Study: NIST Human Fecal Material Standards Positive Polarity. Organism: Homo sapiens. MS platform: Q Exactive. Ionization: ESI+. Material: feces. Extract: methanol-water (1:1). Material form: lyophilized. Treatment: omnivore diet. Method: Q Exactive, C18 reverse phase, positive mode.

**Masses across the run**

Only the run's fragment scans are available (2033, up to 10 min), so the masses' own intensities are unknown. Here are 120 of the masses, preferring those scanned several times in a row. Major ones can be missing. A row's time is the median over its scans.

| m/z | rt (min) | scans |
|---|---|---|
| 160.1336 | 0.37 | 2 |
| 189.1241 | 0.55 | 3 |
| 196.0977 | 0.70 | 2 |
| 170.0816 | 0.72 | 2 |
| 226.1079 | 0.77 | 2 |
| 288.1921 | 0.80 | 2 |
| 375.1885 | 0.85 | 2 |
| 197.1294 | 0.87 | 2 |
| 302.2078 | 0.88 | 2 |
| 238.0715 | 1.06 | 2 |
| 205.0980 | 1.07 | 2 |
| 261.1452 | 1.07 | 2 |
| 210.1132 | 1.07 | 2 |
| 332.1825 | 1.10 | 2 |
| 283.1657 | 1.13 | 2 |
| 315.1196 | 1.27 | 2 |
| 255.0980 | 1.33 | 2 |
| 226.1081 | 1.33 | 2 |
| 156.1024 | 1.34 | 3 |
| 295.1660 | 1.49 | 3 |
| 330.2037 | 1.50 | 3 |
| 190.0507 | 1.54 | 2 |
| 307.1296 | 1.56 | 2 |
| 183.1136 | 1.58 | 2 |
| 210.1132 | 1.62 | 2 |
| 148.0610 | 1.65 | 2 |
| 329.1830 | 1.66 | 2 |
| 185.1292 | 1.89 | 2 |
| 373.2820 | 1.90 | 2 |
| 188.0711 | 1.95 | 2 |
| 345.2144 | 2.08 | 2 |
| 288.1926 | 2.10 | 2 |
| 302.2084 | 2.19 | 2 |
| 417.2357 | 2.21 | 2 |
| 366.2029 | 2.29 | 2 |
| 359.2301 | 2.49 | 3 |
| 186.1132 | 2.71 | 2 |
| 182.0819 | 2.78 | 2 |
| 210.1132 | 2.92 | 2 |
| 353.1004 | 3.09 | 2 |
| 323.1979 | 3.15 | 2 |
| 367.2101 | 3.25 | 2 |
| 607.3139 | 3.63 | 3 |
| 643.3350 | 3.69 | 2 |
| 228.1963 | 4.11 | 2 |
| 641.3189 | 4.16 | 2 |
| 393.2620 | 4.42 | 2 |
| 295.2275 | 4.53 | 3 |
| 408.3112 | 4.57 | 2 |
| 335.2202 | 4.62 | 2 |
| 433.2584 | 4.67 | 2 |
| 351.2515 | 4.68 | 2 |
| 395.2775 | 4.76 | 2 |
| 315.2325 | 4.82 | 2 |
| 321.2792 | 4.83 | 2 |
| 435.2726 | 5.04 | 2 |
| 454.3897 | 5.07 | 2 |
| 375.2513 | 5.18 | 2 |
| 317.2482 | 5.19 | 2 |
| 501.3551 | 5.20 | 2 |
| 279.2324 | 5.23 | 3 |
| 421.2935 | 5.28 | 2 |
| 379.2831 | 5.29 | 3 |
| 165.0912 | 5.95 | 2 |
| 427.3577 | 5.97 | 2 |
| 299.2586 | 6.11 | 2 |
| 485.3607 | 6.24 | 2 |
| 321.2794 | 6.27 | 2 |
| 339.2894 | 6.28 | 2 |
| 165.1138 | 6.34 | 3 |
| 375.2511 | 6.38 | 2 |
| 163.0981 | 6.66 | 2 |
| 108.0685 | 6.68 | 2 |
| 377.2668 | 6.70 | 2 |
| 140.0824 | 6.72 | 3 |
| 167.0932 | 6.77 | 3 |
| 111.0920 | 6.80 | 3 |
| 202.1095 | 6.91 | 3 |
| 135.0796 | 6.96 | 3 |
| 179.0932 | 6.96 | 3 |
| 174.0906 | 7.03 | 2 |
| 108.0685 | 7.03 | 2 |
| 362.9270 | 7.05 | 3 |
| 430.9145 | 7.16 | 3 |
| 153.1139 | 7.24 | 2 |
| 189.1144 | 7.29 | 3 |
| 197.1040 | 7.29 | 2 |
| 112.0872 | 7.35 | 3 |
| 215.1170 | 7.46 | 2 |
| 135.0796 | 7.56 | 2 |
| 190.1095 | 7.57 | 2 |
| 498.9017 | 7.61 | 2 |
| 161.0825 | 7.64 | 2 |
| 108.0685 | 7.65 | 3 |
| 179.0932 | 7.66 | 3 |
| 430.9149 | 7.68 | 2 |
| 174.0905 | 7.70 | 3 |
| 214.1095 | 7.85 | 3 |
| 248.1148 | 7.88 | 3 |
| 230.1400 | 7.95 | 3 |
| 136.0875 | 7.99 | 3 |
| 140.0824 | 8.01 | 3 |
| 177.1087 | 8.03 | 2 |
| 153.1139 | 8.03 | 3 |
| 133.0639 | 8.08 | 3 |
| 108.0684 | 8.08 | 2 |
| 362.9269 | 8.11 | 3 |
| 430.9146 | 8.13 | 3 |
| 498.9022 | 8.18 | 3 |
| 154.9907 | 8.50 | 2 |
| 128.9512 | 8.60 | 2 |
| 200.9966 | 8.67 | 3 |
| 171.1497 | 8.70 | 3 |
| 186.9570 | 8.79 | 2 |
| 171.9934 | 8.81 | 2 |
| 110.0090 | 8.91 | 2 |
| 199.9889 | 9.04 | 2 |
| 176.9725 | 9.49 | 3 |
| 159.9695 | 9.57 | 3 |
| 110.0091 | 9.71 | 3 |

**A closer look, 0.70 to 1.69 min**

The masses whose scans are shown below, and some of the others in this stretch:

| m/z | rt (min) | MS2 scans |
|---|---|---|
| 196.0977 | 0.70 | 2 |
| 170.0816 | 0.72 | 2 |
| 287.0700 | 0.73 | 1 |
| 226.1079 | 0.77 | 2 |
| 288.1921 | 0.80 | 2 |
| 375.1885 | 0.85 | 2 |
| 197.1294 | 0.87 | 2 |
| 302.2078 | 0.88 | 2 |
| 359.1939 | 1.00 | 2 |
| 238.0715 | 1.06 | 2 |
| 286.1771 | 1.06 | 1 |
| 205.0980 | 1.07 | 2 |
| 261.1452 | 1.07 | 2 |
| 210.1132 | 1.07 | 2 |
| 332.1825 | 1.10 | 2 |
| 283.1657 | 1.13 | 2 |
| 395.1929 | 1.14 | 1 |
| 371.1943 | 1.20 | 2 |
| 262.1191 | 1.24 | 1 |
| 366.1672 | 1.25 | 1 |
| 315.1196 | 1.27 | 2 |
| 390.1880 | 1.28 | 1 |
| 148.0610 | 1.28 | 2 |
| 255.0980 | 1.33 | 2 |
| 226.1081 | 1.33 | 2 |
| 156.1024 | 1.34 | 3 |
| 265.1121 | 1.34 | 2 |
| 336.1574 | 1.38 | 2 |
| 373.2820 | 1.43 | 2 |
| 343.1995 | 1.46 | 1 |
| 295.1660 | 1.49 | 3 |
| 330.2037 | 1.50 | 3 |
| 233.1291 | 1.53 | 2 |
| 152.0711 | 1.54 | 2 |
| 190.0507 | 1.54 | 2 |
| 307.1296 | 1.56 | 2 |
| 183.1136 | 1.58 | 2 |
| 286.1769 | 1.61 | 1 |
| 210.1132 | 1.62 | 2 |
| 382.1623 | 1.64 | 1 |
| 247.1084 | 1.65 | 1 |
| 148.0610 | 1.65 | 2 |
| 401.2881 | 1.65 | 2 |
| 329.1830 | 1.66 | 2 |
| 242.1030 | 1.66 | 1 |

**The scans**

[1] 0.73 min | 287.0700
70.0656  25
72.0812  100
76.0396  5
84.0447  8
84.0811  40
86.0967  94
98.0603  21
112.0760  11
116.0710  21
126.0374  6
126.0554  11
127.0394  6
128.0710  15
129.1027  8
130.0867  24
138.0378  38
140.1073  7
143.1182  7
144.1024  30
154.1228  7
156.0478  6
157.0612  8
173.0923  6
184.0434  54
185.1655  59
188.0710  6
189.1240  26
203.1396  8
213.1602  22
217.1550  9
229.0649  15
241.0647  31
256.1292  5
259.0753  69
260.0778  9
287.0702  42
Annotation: Ion formula probably C11H15N2O5S+.
Peak formulas, by exact mass:
- 287.0702: precursor
- 259.0753: C10H15N2O4S+ (loss of CO)
- 241.0647: C10H13N2O3S+ (loss of CH2O2)
- 229.0649: C9H13N2O3S+ (loss of C2H2O2)
- 188.0710: C11H10NO2+
- 184.0434: C8H10NO2S+
- 173.0923: C7H13N2O3+
- 157.0612: C6H9N2O3+
- 156.0478: C7H10NOS+
- 140.1073: C8H14NO+
- 138.0378: C7H8NS+
- 130.0867: C6H12NO2+
- 128.0710: C6H10NO2+
- 127.0394: C6H7O3+
- 126.0554: C6H8NO2+
- 126.0374: C6H8NS+
- 116.0710: C5H10NO2+
- 112.0760: C6H10NO+
- 98.0603: C5H8NO+
- 86.0967: C5H12N+
- 84.0811: C5H10N+
- 84.0447: C4H6NO+
- 76.0396: C2H6NO2+
- 72.0812: C4H10N+
- 70.0656: C4H8N+

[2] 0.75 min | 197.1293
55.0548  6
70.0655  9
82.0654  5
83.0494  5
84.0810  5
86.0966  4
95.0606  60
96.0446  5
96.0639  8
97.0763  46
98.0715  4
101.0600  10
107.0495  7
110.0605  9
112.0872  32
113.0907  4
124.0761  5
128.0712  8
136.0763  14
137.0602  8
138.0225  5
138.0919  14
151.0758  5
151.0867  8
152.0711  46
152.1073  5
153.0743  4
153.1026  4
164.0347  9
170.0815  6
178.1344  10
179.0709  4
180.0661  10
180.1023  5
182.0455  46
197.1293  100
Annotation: Likely formula C10H13NO2 ([M+NH4]+, ion C10H17N2O2+).
Peak formulas, by exact mass:
- 197.1293: precursor
- 180.1023: C10H14NO2+ (loss of NH3)
- 153.1026: C8H13N2O+ (loss of C2H4O)
- 152.1073: C9H14NO+ (loss of CH3NO)
- 152.0711: C8H10NO2+ (loss of C2H7N)
- 151.0867: C8H11N2O+ (loss of C2H6O)
- 151.0758: C9H11O2+ (loss of CH6N2)
- 138.0919: C8H12NO+ (loss of C2H5NO)
- 137.0602: C8H9O2+ (loss of C2H8N2)
- 136.0763: C8H10NO+ (loss of C2H7NO)
- 128.0712: C6H10NO2+ (loss of C4H7N)
- 124.0761: C7H10NO+ (loss of C3H7NO)
- 110.0605: C6H8NO+ (loss of C4H9NO)
- 107.0495: C7H7O+ (loss of C3H10N2O)
- 101.0600: C5H9O2+ (loss of C5H8N2)
- 97.0763: C5H9N2+
- 96.0446: C5H6NO+
- 95.0606: C5H7N2+
- 86.0966: C5H12N+
- 84.0810: C5H10N+
- 83.0494: C5H7O+
- 82.0654: C5H8N+
- 70.0655: C4H8N+
- 55.0548: C4H7+
Ranked candidates for C10H13NO2 [M+NH4]+:
- Salsolinol, CC1NCCc2cc(O)c(O)cc21 0.18
- 3,4-Methylenedioxyamphetamine (MDA), CC(N)Cc1ccc2c(c1)OCO2 0.04
- something else 0.78

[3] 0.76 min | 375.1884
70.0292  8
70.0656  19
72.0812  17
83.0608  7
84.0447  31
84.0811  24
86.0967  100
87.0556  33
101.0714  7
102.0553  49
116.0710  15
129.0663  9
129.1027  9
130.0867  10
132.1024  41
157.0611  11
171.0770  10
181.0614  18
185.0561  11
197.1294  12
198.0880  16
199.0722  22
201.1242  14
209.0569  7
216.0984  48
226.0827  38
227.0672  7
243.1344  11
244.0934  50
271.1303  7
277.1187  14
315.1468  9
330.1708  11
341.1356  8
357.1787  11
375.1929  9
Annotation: Tentatively Asn-Glu-Ile, CCC(C)C(NC(=O)C(CCC(=O)O)NC(=O)C(N)CC(N)=O)C(=O)O or a related isomer (C15H26N4O7, [M+H]+).
Peak formulas, by exact mass:
- 375.1929: precursor
- 357.1787: C15H25N4O6+ (loss of H2O)
- 277.1187: C14H17N2O4+
- 271.1303: C12H19N2O5+
- 244.0934: C9H14N3O5+
- 243.1344: C11H19N2O4+
- 227.0672: C9H11N2O5+
- 226.0827: C9H12N3O4+
- 216.0984: C8H14N3O4+
- 201.1242: C9H17N2O3+
- 199.0722: C8H11N2O4+
- 198.0880: C8H12N3O3+
- 197.1294: C10H17N2O2+
- 185.0561: C7H9N2O4+
- 181.0614: C8H9N2O3+
- 171.0770: C7H11N2O3+
- 157.0611: C6H9N2O3+
- 132.1024: C6H14NO2+
- 130.0867: C6H12NO2+
- 129.1027: C6H13N2O+
- 129.0663: C5H9N2O2+
- 116.0710: C5H10NO2+
- 102.0553: C4H8NO2+
- 101.0714: C4H9N2O+
- 87.0556: C3H7N2O+
- 86.0967: C5H12N+
- 84.0811: C5H10N+
- 84.0447: C4H6NO+
- 83.0608: C4H7N2+
- 72.0812: C4H10N+
- 70.0656: C4H8N+
- 70.0292: C3H4NO+
Ranked candidates for C15H26N4O7 [M+H]+:
- Asn-Glu-Ile, CCC(C)C(NC(=O)C(CCC(=O)O)NC(=O)C(N)CC(N)=O)C(=O)O 0.34
- Asn-Glu-Leu, CC(C)CC(NC(=O)C(CCC(=O)O)NC(=O)C(N)CC(N)=O)C(=O)O 0.03
- something else 0.63

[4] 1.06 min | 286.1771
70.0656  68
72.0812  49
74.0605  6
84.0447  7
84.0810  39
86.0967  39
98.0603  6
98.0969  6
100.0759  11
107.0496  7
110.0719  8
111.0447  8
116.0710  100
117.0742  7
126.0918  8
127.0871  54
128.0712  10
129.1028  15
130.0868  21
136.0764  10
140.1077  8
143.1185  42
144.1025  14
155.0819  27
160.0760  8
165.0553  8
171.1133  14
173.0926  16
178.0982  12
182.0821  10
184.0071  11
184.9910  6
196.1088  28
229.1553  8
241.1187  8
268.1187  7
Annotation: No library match. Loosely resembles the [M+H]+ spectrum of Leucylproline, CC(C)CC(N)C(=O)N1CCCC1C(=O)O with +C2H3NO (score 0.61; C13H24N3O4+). Ranked ion formulas (unconfirmed): C13H24N3O4+ 0.25. Fragments with one fitting formula: 173.0926 C7H13N2O3+, 171.1133 C8H15N2O2+, 155.0819 C7H11N2O2+, 144.1025 C7H14NO2+, 143.1185 C7H15N2O+, 140.1077 C8H14NO+, 136.0764 C8H10NO+, 130.0868 C6H12NO2+, 129.1028 C6H13N2O+, 128.0712 C6H10NO2+, 127.0871 C6H11N2O+, 126.0918 C7H12NO+, 116.0710 C5H10NO2+, 111.0447 C6H7O2+, 110.0719 C5H8N3+, 107.0496 C7H7O+, 100.0759 C5H10NO+, 98.0969 C6H12N+, 98.0603 C5H8NO+, 86.0967 C5H12N+, 84.0810 C5H10N+, 84.0447 C4H6NO+, 74.0605 C3H8NO+, 72.0812 C4H10N+, 70.0656 C4H8N+.

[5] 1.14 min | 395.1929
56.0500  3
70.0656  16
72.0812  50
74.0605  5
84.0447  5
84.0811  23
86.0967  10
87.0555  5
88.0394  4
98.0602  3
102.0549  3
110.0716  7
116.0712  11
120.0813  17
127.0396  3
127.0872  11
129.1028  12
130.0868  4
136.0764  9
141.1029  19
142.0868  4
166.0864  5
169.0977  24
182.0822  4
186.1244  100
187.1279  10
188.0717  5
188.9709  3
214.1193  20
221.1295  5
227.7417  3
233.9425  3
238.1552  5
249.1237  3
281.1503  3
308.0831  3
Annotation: Tentatively Asn-Val-Tyr, CC(C)C(NC(=O)C(N)CC(N)=O)C(=O)NC(Cc1ccc(O)cc1)C(=O)O or a related isomer (C18H26N4O6, [M+H]+).
Peak formulas, by exact mass:
- 238.1552: C12H20N3O2+
- 221.1295: C12H17N2O2+
- 214.1193: C9H16N3O3+
- 188.0717: C11H10NO2+
- 186.1244: C8H16N3O2+
- 182.0822: C9H12NO3+
- 169.0977: C8H13N2O2+
- 166.0864: C9H12NO2+
- 142.0868: C7H12NO2+
- 141.1029: C7H13N2O+
- 136.0764: C8H10NO+
- 130.0868: C6H12NO2+
- 129.1028: C6H13N2O+
- 127.0872: C6H11N2O+
- 120.0813: C8H10N+
- 116.0712: C5H10NO2+
- 110.0716: C5H8N3+
- 87.0555: C3H7N2O+
- 86.0967: C5H12N+
- 84.0811: C5H10N+
- 84.0447: C4H6NO+
- 74.0605: C3H8NO+
- 72.0812: C4H10N+
- 70.0656: C4H8N+

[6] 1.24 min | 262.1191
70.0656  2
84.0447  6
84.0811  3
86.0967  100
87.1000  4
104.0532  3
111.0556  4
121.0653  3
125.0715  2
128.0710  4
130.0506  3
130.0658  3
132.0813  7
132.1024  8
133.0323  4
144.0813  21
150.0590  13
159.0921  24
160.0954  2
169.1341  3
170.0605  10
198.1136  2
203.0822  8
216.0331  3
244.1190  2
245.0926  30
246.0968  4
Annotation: Likely Trp-gly, NC(Cc1c[nH]c2ccccc12)C(=O)NCC(=O)O or a close isomer (C13H15N3O3, [M+H]+).
Peak formulas, by exact mass:
- 245.0926: C13H13N2O3+ (loss of NH3)
- 203.0822: C11H11N2O2+ (loss of C2H5NO)
- 170.0605: C11H8NO+ (loss of C2H8N2O2)
- 159.0921: C10H11N2+
- 144.0813: C10H10N+
- 132.0813: C9H10N+
- 111.0556: C5H7N2O+
- 86.0967: C5H12N+
- 84.0447: C4H6NO+

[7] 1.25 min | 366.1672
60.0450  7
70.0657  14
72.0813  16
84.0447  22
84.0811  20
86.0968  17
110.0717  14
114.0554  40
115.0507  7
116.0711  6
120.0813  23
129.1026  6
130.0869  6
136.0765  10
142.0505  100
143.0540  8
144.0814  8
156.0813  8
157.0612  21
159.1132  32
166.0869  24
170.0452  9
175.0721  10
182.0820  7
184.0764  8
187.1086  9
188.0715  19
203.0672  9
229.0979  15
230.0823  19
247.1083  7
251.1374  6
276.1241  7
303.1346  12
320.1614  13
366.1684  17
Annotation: Likely formula C17H23N3O6 ([M+H]+, ion C17H24N3O6+).
Peak formulas, by exact mass:
- 366.1684: precursor
- 320.1614: C16H22N3O4+ (loss of CH2O2)
- 303.1346: C16H19N2O4+ (loss of CH5NO2)
- 276.1241: C15H18NO4+ (loss of C2H6N2O2)
- 247.1083: C13H15N2O3+
- 230.0823: C13H12NO3+
- 229.0979: C13H13N2O2+
- 203.0672: C7H11N2O5+
- 188.0715: C11H10NO2+
- 187.1086: C8H15N2O3+
- 184.0764: C12H10NO+
- 182.0820: C9H12NO3+
- 175.0721: C6H11N2O4+
- 170.0452: C7H8NO4+
- 166.0869: C9H12NO2+
- 159.1132: C7H15N2O2+
- 157.0612: C6H9N2O3+
- 156.0813: C11H10N+
- 144.0814: C10H10N+
- 142.0505: C6H8NO3+
- 136.0765: C8H10NO+
- 130.0869: C6H12NO2+
- 129.1026: C6H13N2O+
- 120.0813: C8H10N+
- 116.0711: C5H10NO2+
- 115.0507: C4H7N2O2+
- 114.0554: C5H8NO2+
- 110.0717: C5H8N3+
- 86.0968: C5H12N+
- 84.0811: C5H10N+
- 84.0447: C4H6NO+
- 72.0813: C4H10N+
- 70.0657: C4H8N+
- 60.0450: C2H6NO+

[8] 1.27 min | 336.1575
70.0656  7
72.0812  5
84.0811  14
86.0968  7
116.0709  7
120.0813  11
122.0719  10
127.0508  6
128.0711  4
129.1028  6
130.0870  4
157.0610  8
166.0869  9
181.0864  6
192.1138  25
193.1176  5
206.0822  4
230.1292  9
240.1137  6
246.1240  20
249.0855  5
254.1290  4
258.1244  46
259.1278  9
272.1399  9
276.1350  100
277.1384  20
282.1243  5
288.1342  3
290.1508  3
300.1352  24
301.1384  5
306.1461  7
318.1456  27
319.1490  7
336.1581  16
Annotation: Ion formula probably C16H22N3O5+. This scan alone may not settle the call.
Peak formulas, by exact mass:
- 336.1581: precursor
- 318.1456: C16H20N3O4+ (loss of H2O)
- 306.1461: C15H20N3O4+ (loss of CH2O)
- 300.1352: C16H18N3O3+ (loss of 2 H2O)
- 282.1243: C16H16N3O2+ (loss of 3 H2O)
- 276.1350: C14H18N3O3+ (loss of C2H4O2)
- 272.1399: C15H18N3O2+ (loss of CH2O2 + H2O)
- 258.1244: C14H16N3O2+ (loss of C2H6O3)
- 246.1240: C13H16N3O2+ (loss of C3H6O3)
- 240.1137: C14H14N3O+
- 230.1292: C13H16N3O+
- 192.1138: C10H14N3O+
- 181.0864: C10H13O3+
- 166.0869: C9H12NO2+
- 157.0610: C6H9N2O3+
- 130.0870: C6H12NO2+
- 129.1028: C6H13N2O+
- 127.0508: C5H7N2O2+
- 122.0719: C6H8N3+
- 120.0813: C8H10N+
- 116.0709: C5H10NO2+
- 86.0968: C5H12N+
- 84.0811: C5H10N+
- 72.0812: C4H10N+
- 70.0656: C4H8N+

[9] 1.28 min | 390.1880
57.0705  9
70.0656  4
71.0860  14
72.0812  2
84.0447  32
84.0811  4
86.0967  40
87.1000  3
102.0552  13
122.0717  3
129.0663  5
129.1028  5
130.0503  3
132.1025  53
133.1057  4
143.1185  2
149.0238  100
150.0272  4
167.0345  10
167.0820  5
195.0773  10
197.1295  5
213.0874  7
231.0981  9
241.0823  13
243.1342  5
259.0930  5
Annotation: Tentatively Glu-Glu-Ile, CCC(C)C(NC(=O)C(CCC(=O)O)NC(=O)C(N)CCC(=O)O)C(=O)O or a related isomer (C16H27N3O8, [M+H]+). Likely class: Polypeptides.
Peak formulas, by exact mass:
- 259.0930: C10H15N2O6+
- 243.1342: C11H19N2O4+
- 241.0823: C10H13N2O5+
- 231.0981: C9H15N2O5+
- 213.0874: C9H13N2O4+
- 197.1295: C10H17N2O2+
- 195.0773: C9H11N2O3+
- 167.0820: C8H11N2O2+
- 167.0345: C8H7O4+
- 149.0238: C8H5O3+
- 132.1025: C6H14NO2+
- 129.1028: C6H13N2O+
- 129.0663: C5H9N2O2+
- 102.0552: C4H8NO2+
- 86.0967: C5H12N+
- 84.0447: C4H6NO+
- 71.0860: C5H11+
- 70.0656: C4H8N+
- 57.0705: C4H9+

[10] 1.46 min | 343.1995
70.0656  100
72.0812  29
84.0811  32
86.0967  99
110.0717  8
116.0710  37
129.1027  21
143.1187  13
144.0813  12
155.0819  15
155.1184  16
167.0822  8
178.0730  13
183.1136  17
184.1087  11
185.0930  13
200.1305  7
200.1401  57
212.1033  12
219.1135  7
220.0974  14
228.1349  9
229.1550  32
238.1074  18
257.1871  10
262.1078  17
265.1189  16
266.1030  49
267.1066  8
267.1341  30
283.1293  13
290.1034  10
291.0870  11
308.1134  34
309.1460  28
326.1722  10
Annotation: Ion formula probably C15H27N4O5+. This scan alone may not settle the call.
Peak formulas, by exact mass:
- 326.1722: C15H24N3O5+ (loss of NH3)
- 283.1293: C13H19N2O5+ (loss of C2H8N2)
- 267.1341: C13H19N2O4+ (loss of C2H8N2O)
- 265.1189: C13H17N2O4+
- 257.1871: C13H25N2O3+ (loss of C2H2N2O2)
- 238.1074: C12H16NO4+
- 229.1550: C11H21N2O3+
- 228.1349: C10H18N3O3+
- 220.0974: C12H14NO3+
- 219.1135: C12H15N2O2+
- 212.1033: C9H14N3O3+
- 200.1401: C9H18N3O2+
- 185.0930: C8H13N2O3+
- 184.1087: C8H14N3O2+
- 183.1136: C9H15N2O2+
- 167.0822: C8H11N2O2+
- 155.1184: C8H15N2O+
- 155.0819: C7H11N2O2+
- 144.0813: C10H10N+
- 143.1187: C7H15N2O+
- 129.1027: C6H13N2O+
- 116.0710: C5H10NO2+
- 110.0717: C5H8N3+
- 86.0967: C5H12N+
- 84.0811: C5H10N+
- 72.0812: C4H10N+
- 70.0656: C4H8N+
Ranked candidates for C15H26N4O5 [M+H]+:
- Asn-Ile-Pro, CCC(C)C(NC(=O)C(N)CC(N)=O)C(=O)N1CCCC1C(=O)O 0.12
- Asn-Leu-Pro, CC(C)CC(NC(=O)C(N)CC(N)=O)C(=O)N1CCCC1C(=O)O 0.04
- something else 0.84

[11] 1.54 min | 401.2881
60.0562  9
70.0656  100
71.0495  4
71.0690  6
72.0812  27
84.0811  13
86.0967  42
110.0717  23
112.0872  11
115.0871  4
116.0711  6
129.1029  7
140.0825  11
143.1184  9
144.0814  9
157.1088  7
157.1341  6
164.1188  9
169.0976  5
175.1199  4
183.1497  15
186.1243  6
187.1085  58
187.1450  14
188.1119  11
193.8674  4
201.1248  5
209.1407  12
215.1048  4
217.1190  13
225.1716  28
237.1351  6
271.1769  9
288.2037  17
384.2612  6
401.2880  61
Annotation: Likely formula C18H36N6O4 ([M+H]+, ion C18H37N6O4+).
Peak formulas, by exact mass:
- 401.2880: precursor
- 384.2612: C18H34N5O4+ (loss of NH3)
- 288.2037: C12H26N5O3+
- 271.1769: C12H23N4O3+
- 225.1716: C11H21N4O+
- 217.1190: C9H17N2O4+
- 215.1048: C10H11N6+
- 209.1407: C10H17N4O+
- 201.1248: C9H17N2O3+
- 187.1450: C9H19N2O2+
- 187.1085: C8H15N2O3+
- 186.1243: C8H16N3O2+
- 183.1497: C10H19N2O+
- 169.0976: C8H13N2O2+
- 164.1188: C9H14N3+
- 157.1341: C8H17N2O+
- 157.1088: C6H13N4O+
- 144.0814: C10H10N+
- 143.1184: C7H15N2O+
- 140.0825: C6H10N3O+
- 129.1029: C6H13N2O+
- 116.0711: C5H10NO2+
- 115.0871: C5H11N2O+
- 112.0872: C5H10N3+
- 110.0717: C5H8N3+
- 86.0967: C5H12N+
- 84.0811: C5H10N+
- 72.0812: C4H10N+
- 71.0495: C4H7O+
- 70.0656: C4H8N+

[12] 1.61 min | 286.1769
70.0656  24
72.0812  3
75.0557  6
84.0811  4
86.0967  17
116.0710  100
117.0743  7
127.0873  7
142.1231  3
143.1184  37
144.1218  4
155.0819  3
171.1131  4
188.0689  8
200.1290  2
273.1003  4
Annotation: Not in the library, but it fragments like Valylproline (CC(C)C(N)C(=O)N1CCCC1C(=O)O) offset by +71.0371 = +C3H5NO. That gives C13H23N3O4 ([M+H]+). The scaffold is a hypothesis.
Peak formulas, by exact mass:
- 155.0819: C7H11N2O2+
- 143.1184: C7H15N2O+
- 127.0873: C6H11N2O+
- 116.0710: C5H10NO2+
- 86.0967: C5H12N+
- 84.0811: C5H10N+
- 72.0812: C4H10N+
- 70.0656: C4H8N+

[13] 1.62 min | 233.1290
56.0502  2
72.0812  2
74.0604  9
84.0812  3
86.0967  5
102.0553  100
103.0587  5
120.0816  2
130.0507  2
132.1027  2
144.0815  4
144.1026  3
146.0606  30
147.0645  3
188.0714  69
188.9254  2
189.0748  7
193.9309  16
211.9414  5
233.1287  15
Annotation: [M+H]+ of C13H16N2O2, probably 2-(dimethylamino)-3-(1H-indol-3-yl)propanoic acid, CN(C)C(Cc1c[nH]c2ccccc12)C(=O)O.
Peak formulas, by exact mass:
- 233.1287: precursor
- 188.0714: C11H10NO2+ (loss of C2H7N)
- 146.0606: C9H8NO+ (loss of C4H9NO)
- 144.0815: C10H10N+ (loss of C3H7NO2)
- 102.0553: C4H8NO2+
- 86.0967: C5H12N+
- 74.0604: C3H8NO+
Ranked candidates for C13H16N2O2 [M+H]+:
- 2-(dimethylamino)-3-(1H-indol-3-yl)propanoic acid, CN(C)C(Cc1c[nH]c2ccccc12)C(=O)O 0.71
- something else 0.29

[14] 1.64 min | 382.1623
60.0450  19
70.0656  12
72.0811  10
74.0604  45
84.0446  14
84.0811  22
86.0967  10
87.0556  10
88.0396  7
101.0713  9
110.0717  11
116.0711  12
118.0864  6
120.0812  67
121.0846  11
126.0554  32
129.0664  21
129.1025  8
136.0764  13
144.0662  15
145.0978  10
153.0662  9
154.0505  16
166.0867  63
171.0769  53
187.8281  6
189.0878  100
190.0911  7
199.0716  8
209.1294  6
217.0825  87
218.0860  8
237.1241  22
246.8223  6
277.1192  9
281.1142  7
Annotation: Likely formula C17H23N3O7 ([M+H]+, ion C17H24N3O7+).
Peak formulas, by exact mass:
- 281.1142: C13H17N2O5+
- 277.1192: C14H17N2O4+
- 237.1241: C12H17N2O3+
- 217.0825: C8H13N2O5+
- 209.1294: C11H17N2O2+
- 199.0716: C8H11N2O4+
- 189.0878: C7H13N2O4+
- 171.0769: C7H11N2O3+
- 166.0867: C9H12NO2+
- 154.0505: C7H8NO3+
- 153.0662: C7H9N2O2+
- 145.0978: C6H13N2O2+
- 144.0662: C6H10NO3+
- 136.0764: C8H10NO+
- 129.1025: C6H13N2O+
- 129.0664: C5H9N2O2+
- 126.0554: C6H8NO2+
- 120.0812: C8H10N+
- 118.0864: C5H12NO2+
- 116.0711: C5H10NO2+
- 110.0717: C5H8N3+
- 101.0713: C4H9N2O+
- 88.0396: C3H6NO2+
- 87.0556: C3H7N2O+
- 86.0967: C5H12N+
- 84.0811: C5H10N+
- 84.0446: C4H6NO+
- 74.0604: C3H8NO+
- 72.0811: C4H10N+
- 70.0656: C4H8N+
- 60.0450: C2H6NO+
Ranked candidates for C17H23N3O7 [M+H]+:
- Ser-Glu-Phe, NC(CO)C(=O)NC(CCC(=O)O)C(=O)NC(Cc1ccccc1)C(=O)O 0.48
- something else 0.52

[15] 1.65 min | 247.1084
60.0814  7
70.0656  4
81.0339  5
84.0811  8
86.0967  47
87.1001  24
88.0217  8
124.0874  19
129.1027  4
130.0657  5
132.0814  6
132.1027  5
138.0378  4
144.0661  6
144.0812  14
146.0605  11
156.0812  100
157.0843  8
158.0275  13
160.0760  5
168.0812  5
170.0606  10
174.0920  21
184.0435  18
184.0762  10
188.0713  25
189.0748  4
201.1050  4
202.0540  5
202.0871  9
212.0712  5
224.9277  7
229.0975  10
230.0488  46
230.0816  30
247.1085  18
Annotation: Likely formula C13H14N2O3 ([M+H]+, ion C13H15N2O3+).
Peak formulas, by exact mass:
- 247.1085: precursor
- 230.0816: C13H12NO3+ (loss of NH3)
- 229.0975: C13H13N2O2+ (loss of H2O)
- 212.0712: C13H10NO2+ (loss of H2O + NH3)
- 202.0871: C12H12NO2+ (loss of CH3NO)
- 188.0713: C11H10NO2+ (loss of C2H5NO)
- 184.0762: C12H10NO+ (loss of CH5NO2)
- 174.0920: C11H12NO+ (loss of C2H3NO2)
- 170.0606: C11H8NO+ (loss of C2H7NO2)
- 168.0812: C12H10N+ (loss of CH5NO3)
- 160.0760: C10H10NO+ (loss of C3H5NO2)
- 156.0812: C11H10N+ (loss of C2H5NO3)
- 146.0605: C9H8NO+
- 144.0812: C10H10N+
- 144.0661: C6H10NO3+
- 132.0814: C9H10N+
- 130.0657: C9H8N+
- 84.0811: C5H10N+
- 81.0339: C5H5O+
- 60.0814: C3H10N+
Ranked candidates for C13H14N2O3 [M+H]+:
- O=C(O)C1Cc2c([nH]c3ccccc23)C(CO)N1 0.43
- 2-amino-5-(1H-indol-3-yl)-4-oxopentanoic acid, NC(CC(=O)Cc1c[nH]c2ccccc12)C(=O)O 0.04
- something else 0.53

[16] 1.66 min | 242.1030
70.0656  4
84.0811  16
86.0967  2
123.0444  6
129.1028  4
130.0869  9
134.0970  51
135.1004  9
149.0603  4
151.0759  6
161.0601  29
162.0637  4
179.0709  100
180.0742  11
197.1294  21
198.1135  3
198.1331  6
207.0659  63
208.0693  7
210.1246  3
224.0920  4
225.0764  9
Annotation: The ion is C11H16NO5+.
Peak formulas, by exact mass:
- 225.0764: C11H13O5+ (loss of NH3)
- 207.0659: C11H11O4+ (loss of H2O + NH3)
- 179.0709: C10H11O3+ (loss of CH5NO2)
- 161.0601: C10H9O2+
- 151.0759: C9H11O2+ (loss of C2H5NO3)
- 123.0444: C7H7O2+

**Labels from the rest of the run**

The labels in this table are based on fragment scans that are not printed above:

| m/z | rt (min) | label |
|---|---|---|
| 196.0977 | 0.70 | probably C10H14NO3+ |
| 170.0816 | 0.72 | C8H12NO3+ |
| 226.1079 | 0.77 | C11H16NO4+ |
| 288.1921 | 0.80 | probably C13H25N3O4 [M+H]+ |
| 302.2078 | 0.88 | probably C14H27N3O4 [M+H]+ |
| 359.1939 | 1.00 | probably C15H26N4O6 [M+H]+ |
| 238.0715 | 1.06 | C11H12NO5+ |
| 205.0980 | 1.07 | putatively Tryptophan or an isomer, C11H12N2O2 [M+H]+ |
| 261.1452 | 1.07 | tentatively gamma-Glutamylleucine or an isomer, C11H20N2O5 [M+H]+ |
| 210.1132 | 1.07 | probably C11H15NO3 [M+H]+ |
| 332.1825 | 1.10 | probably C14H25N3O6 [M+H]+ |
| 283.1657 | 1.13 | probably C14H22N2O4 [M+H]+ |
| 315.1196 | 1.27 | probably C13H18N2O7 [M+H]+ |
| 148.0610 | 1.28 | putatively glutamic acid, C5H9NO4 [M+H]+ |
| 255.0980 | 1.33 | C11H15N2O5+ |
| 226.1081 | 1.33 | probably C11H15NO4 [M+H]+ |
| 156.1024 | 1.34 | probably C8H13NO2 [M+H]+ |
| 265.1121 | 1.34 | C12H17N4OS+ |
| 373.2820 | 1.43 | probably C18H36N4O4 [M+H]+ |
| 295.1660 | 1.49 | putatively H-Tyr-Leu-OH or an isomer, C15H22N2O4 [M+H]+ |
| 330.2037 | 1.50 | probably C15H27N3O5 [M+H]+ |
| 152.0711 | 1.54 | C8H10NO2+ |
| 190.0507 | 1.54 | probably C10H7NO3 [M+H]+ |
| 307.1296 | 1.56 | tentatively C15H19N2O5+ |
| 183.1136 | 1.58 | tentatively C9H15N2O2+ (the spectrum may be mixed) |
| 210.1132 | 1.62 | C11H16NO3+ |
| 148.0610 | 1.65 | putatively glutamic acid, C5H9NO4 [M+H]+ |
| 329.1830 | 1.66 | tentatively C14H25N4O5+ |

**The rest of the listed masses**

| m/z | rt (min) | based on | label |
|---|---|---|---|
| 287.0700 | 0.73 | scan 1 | tentatively C11H15N2O5S+ |
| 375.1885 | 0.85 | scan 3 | tentatively Asn-Glu-Ile or an isomer, C15H26N4O7 [M+H]+ |
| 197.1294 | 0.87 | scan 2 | probably C10H13NO2 [M+NH4]+ |
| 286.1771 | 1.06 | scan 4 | unassigned |
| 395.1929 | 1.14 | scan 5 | tentatively Asn-Val-Tyr or an isomer, C18H26N4O6 [M+H]+ |
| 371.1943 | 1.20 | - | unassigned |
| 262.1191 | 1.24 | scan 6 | likely Trp-gly or an isomer, C13H15N3O3 [M+H]+ |
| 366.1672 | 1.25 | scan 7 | probably C17H23N3O6 [M+H]+ |
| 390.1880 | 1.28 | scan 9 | tentatively Glu-Glu-Ile or an isomer, C16H27N3O8 [M+H]+ |
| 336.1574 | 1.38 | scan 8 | tentatively C16H22N3O5+ |
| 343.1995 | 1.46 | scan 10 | tentatively C15H27N4O5+ |
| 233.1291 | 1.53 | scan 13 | likely 2-(dimethylamino)-3-(1H-indol-3-yl)propanoic acid, C13H16N2O2 [M+H]+ |
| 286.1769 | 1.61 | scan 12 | probably C13H23N3O4 [M+H]+ |
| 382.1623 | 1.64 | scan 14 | probably C17H23N3O7 [M+H]+ |
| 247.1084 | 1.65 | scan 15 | probably C13H14N2O3 [M+H]+ |
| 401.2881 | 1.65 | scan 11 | probably C18H36N6O4 [M+H]+ |
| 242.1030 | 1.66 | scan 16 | C11H16NO5+ |